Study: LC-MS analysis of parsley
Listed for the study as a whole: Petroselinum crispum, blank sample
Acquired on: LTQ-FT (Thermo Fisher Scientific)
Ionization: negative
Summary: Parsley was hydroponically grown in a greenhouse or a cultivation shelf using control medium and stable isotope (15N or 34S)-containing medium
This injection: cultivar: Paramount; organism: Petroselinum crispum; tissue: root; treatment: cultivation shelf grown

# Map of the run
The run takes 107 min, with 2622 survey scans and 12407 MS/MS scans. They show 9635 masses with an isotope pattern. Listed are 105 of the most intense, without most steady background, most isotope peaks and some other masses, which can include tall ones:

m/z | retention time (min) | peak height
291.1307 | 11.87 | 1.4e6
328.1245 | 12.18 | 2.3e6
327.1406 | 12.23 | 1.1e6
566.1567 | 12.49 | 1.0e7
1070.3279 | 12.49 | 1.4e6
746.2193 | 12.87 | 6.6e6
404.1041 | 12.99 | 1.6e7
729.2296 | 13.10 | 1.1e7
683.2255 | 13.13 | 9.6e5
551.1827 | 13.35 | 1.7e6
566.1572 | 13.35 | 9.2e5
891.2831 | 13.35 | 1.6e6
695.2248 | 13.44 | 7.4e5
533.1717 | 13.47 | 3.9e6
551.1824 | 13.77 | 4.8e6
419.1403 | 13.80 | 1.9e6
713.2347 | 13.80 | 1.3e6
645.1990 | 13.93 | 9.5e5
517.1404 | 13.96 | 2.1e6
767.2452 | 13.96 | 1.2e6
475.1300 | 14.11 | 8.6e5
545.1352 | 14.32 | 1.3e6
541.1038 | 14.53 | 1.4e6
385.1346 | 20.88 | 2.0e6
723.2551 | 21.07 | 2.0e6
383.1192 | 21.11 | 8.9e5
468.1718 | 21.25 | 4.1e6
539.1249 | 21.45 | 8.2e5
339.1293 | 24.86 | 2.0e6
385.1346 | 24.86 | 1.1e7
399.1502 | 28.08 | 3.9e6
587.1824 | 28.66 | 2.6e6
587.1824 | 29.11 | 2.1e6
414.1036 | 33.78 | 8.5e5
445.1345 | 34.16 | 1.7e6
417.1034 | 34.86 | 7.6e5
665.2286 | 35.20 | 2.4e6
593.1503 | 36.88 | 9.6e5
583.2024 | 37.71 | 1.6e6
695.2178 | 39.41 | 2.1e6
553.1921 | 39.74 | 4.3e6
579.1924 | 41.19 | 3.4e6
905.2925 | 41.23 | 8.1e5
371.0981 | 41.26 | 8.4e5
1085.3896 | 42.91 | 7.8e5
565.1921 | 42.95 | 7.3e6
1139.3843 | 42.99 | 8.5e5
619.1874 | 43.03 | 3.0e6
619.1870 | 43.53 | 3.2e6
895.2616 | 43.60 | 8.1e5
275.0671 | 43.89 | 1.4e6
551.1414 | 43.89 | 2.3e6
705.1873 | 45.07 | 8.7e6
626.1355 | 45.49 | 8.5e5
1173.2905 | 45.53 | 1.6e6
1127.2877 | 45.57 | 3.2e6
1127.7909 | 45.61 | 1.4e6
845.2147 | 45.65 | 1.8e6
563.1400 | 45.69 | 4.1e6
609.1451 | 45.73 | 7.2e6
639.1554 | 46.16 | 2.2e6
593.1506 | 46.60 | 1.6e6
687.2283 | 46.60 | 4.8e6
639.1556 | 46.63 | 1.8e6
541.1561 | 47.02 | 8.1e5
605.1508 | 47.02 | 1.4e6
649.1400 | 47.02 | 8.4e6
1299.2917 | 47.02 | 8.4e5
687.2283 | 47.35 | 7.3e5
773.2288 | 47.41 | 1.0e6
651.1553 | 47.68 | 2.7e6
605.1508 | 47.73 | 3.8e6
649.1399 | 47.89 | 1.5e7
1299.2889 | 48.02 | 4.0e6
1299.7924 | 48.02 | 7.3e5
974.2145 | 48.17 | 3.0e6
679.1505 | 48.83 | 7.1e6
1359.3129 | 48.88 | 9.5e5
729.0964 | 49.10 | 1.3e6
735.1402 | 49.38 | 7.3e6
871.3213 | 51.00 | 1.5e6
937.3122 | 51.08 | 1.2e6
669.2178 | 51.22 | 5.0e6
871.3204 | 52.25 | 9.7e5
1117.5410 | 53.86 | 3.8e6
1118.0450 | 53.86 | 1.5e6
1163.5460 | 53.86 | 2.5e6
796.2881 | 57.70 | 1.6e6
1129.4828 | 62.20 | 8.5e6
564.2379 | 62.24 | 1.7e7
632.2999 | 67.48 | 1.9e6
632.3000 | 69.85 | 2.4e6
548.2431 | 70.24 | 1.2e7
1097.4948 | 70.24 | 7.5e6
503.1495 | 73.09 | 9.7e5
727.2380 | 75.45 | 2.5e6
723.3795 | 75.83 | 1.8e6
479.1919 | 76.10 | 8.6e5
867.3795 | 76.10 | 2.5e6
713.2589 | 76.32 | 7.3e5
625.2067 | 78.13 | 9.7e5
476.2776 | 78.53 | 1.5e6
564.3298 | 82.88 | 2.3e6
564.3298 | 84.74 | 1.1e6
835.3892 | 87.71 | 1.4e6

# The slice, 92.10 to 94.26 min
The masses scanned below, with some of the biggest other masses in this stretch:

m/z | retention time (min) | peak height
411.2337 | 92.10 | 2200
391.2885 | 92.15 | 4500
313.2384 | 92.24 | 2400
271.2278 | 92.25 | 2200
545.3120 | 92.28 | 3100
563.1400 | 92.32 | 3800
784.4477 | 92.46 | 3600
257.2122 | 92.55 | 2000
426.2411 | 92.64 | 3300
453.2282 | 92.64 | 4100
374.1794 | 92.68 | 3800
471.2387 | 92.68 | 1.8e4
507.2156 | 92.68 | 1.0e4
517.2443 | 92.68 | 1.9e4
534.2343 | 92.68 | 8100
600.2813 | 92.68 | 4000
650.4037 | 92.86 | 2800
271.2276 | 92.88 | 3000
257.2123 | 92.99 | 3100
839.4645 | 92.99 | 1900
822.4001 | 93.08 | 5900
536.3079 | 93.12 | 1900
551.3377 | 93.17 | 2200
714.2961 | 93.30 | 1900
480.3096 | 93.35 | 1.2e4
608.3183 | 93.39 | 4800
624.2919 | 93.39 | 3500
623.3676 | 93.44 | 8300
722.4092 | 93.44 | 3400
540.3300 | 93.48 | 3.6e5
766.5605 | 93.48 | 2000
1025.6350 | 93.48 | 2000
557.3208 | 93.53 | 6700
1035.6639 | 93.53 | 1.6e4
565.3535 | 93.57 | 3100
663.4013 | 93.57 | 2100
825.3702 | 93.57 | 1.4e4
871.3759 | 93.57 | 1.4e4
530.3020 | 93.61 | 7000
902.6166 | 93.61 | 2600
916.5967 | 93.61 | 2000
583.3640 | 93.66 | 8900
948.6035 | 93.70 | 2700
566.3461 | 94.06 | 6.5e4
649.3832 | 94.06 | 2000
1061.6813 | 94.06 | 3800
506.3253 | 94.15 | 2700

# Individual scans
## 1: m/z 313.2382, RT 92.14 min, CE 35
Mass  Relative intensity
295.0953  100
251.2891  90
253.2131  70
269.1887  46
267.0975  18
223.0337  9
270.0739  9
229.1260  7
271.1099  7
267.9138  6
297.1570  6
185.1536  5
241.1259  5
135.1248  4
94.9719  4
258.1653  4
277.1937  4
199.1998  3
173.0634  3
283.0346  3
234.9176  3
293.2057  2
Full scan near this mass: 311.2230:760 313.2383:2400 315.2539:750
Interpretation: Tentative composition C18H33O4-. Much of the strong signal is not assigned to this ion.

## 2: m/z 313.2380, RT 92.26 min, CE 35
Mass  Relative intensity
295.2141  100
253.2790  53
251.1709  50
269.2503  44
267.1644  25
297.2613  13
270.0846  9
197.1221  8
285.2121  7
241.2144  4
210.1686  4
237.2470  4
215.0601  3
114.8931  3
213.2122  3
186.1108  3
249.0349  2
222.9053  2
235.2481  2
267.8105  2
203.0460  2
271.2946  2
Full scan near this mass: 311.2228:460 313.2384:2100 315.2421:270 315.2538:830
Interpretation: Tentative composition C18H33O4-. Much of the strong signal is not assigned to this ion.

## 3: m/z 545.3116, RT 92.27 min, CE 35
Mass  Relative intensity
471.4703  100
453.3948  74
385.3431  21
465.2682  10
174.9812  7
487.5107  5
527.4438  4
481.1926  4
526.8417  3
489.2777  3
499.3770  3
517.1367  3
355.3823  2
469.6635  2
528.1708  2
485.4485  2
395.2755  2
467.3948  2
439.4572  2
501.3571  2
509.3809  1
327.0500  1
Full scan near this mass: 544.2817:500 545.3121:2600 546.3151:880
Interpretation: Tentative composition C31H45O8-. Much of the strong signal is not assigned to this ion.

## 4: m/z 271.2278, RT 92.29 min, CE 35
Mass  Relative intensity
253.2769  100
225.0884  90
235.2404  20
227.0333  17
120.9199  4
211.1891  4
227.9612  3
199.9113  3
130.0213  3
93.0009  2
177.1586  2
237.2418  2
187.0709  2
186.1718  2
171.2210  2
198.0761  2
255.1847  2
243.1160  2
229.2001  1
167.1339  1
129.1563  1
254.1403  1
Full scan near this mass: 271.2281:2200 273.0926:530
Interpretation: Tentative composition C16H31O3-. This scan alone may not settle the call. Much of the strong signal is not assigned to this ion.

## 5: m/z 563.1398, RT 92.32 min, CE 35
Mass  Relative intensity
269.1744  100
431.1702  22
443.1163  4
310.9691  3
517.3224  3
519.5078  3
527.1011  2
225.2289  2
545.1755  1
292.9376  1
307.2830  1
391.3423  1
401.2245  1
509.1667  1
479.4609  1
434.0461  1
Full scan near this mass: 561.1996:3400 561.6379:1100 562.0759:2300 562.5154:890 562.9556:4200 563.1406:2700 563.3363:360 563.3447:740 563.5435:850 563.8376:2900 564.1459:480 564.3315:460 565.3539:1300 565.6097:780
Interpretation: Tentative composition C26H27O14-. This scan alone may not settle the call. The spectrum may be mixed.

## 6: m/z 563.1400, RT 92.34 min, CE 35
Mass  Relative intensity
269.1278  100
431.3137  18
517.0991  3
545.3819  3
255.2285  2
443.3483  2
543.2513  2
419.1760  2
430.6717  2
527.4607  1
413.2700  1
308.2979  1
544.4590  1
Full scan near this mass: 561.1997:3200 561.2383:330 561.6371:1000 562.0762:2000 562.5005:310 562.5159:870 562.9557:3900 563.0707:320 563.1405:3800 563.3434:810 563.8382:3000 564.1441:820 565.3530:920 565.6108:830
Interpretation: Tentative composition C26H27O14-. This scan alone may not settle the call. Much of the strong signal is not assigned to this ion. The spectrum may be mixed.

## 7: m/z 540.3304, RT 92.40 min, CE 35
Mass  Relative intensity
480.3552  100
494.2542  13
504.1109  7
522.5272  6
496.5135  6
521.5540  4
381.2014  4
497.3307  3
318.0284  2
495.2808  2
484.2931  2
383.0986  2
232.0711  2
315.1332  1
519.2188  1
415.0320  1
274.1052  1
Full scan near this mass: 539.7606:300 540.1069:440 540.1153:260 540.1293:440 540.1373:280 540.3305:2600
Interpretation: Composition C25H51NO9P-; not identified further.

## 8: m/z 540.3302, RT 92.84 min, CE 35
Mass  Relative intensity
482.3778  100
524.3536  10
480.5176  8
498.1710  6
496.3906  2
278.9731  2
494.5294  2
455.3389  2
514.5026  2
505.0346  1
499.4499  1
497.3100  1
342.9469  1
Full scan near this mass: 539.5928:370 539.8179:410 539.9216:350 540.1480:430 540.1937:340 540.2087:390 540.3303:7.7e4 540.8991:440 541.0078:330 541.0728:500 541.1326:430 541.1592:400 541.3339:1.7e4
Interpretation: Tentative composition C25H51NO9P-. Much of the strong signal is not assigned to this ion.

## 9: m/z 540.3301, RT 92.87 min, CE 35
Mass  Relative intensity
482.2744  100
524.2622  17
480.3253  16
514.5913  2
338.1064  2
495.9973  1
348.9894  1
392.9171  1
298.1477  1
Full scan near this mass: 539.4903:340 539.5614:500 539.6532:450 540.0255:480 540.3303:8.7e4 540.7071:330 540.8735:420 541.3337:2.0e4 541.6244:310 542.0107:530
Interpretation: Tentative composition C25H51NO9P-. This scan alone may not settle the call. Much of the strong signal is not assigned to this ion.

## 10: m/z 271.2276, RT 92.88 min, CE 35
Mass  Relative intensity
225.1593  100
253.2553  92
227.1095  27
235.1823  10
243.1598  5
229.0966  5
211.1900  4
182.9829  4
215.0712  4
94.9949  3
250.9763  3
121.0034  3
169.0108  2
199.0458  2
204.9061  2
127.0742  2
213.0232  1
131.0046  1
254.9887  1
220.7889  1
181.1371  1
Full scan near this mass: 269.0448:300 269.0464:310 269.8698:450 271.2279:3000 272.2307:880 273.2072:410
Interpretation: Tentative composition C16H31O3-. This scan alone may not settle the call. Much of the strong signal is not assigned to this ion.

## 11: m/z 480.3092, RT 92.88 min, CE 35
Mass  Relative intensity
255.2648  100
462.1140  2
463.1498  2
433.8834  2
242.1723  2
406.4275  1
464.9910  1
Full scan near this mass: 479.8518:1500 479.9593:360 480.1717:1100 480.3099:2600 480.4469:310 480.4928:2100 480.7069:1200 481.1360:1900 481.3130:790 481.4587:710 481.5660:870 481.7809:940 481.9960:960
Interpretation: Tentative composition C23H47NO7P-. This scan alone may not settle the call. Much of the strong signal is not assigned to this ion. The spectrum may be mixed.

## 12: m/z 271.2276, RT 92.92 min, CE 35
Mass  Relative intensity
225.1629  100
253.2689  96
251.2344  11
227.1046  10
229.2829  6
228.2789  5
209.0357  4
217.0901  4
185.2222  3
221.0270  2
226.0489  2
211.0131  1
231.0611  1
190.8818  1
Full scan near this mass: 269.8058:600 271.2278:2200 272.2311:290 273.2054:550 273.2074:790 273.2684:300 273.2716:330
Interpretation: Tentative composition C16H31O3-. Much of the strong signal is not assigned to this ion.

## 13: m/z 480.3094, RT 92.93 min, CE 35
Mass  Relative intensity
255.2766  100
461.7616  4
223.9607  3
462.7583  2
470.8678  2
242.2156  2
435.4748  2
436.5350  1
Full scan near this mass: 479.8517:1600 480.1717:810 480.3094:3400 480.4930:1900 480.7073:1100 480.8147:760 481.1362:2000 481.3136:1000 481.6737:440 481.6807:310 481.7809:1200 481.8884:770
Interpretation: Tentative composition C23H47NO7P-. This scan alone may not settle the call. Much of the strong signal is not assigned to this ion. The spectrum may be mixed.

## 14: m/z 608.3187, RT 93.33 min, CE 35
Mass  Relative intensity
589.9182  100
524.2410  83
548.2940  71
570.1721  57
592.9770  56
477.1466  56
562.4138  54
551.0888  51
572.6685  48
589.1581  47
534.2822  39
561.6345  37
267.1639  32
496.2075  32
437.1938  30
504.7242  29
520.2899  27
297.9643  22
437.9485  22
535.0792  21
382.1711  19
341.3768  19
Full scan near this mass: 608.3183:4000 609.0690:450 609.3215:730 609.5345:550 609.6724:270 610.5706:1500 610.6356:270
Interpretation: This mass peaks at the same time as that of scan 7, and the two masses fit one molecule, C24H50NO7P, as [M+HCOO]- there and [M+HCOO+HCOONa]- here. The ion is then C26H52NNaO11P-.

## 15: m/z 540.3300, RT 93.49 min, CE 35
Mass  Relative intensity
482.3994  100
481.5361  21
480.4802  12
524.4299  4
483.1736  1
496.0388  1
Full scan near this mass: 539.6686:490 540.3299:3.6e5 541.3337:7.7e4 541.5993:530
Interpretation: Tentative composition C25H51NO9P-. This scan alone may not settle the call. Much of the strong signal is not assigned to this ion.

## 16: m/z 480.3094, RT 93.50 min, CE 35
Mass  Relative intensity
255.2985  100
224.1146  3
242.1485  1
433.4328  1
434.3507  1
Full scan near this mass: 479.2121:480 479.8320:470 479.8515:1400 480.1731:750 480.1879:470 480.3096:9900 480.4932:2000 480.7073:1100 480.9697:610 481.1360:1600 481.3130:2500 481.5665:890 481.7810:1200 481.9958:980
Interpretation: Tentative composition C23H47NO7P-. Much of the strong signal is not assigned to this ion.

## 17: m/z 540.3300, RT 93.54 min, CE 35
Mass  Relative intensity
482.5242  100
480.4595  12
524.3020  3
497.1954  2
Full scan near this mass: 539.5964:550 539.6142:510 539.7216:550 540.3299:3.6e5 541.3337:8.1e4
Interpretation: Tentative composition C25H51NO9P-. Much of the strong signal is not assigned to this ion.

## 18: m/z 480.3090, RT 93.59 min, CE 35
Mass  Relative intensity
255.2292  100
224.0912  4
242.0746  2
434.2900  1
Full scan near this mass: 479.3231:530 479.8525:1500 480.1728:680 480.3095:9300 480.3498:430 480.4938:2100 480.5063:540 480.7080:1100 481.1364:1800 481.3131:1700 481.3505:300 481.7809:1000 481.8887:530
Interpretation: Composition C23H47NO7P-; not identified further. Much of the strong signal is not assigned to this ion.

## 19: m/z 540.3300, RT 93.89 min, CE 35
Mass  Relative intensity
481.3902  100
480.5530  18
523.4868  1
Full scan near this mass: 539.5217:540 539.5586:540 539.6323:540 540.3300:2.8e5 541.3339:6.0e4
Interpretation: Tentative composition C25H51NO9P-. This scan alone may not settle the call. Much of the strong signal is not assigned to this ion.

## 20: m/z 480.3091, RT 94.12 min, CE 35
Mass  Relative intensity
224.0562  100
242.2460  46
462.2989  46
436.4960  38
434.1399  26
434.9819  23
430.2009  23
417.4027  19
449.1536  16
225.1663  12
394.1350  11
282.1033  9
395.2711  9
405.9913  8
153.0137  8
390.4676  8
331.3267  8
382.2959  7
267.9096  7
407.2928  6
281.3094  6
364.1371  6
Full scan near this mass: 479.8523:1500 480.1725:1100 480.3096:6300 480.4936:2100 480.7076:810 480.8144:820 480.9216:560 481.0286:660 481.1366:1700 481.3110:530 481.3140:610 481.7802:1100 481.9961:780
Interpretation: Tentative composition C23H47NO7P-. Much of the strong signal is not assigned to this ion. The spectrum may be mixed.

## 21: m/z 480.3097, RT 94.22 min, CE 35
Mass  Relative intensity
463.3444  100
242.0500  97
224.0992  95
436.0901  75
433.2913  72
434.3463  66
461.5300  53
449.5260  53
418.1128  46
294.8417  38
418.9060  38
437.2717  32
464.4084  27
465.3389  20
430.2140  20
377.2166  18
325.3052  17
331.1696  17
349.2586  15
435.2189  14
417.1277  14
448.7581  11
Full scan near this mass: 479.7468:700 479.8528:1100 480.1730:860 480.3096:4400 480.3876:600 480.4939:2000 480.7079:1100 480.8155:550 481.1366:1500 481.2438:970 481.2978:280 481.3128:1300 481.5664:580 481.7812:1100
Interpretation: Tentative composition C23H47NO7P-. Much of the strong signal is not assigned to this ion. The spectrum may be mixed.

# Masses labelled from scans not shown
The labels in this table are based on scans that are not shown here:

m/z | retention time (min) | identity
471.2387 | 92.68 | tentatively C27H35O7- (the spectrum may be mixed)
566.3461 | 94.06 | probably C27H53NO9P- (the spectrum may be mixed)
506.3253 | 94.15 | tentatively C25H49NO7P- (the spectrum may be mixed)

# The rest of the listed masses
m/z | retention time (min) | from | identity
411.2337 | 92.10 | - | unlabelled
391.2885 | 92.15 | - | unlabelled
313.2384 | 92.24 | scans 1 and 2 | tentatively C18H33O4- (the spectrum may be mixed)
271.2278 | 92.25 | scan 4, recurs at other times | tentatively C16H31O3- (the spectrum may be mixed) (perhaps background, or a peak's tail)
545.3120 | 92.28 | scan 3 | tentatively C31H45O8- (the spectrum may be mixed)
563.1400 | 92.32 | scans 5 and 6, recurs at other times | tentatively C26H27O14- (the spectrum may be mixed) (perhaps background, or a peak's tail)
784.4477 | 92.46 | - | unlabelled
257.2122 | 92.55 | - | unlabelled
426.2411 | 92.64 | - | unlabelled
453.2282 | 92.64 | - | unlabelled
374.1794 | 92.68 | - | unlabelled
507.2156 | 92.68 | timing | probably [M+Cl]- of the molecule that gives 471.2387 (tentatively C27H36O7)
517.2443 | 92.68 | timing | probably [M+HCOO]- of the molecule that gives 471.2387 (tentatively C27H36O7)
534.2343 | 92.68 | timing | probably [M+NO3]- of the molecule that gives 471.2387 (tentatively C27H36O7)
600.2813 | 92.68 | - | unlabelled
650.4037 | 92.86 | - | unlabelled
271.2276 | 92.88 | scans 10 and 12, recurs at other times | tentatively C16H31O3- (the spectrum may be mixed) (perhaps background, or a peak's tail)
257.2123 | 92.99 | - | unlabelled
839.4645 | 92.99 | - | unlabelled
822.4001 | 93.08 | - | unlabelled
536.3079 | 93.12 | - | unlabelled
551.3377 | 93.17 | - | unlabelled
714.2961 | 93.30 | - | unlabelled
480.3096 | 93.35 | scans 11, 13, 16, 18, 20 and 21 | tentatively C23H47NO7P- (the spectrum may be mixed)
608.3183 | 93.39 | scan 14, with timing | probably [M+HCOO+HCOONa]- of the molecule that gives 540.3300 (C24H50NO7P)
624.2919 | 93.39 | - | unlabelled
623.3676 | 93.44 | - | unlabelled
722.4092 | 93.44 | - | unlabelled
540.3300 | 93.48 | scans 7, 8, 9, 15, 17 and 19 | probably C25H51NO9P-, which with 557.3208 and 608.3183 fits [M+HCOO]- of C24H50NO7P
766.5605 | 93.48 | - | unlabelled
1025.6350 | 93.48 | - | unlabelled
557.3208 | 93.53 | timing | probably [M+NO3]- of the molecule that gives 540.3300 (C24H50NO7P)
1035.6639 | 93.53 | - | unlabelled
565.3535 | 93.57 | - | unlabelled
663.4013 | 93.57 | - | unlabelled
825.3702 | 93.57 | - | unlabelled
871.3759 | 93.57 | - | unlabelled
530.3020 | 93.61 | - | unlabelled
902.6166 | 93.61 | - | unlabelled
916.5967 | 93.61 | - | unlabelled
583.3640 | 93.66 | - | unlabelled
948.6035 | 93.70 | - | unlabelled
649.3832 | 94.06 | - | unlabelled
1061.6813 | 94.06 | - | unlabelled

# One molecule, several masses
- At 92.68 min, 4 masses probably come from one molecule, C27H36O7: 471.2387 [M-H]-, 517.2443 [M+HCOO]-, 507.2156 [M+Cl]- and 534.2343 [M+NO3]-.
- At 93.48 min, 3 masses probably come from one molecule, C24H50NO7P: 540.3300 [M+HCOO]-, 557.3208 [M+NO3]- and 608.3183 [M+HCOO+HCOONa]-.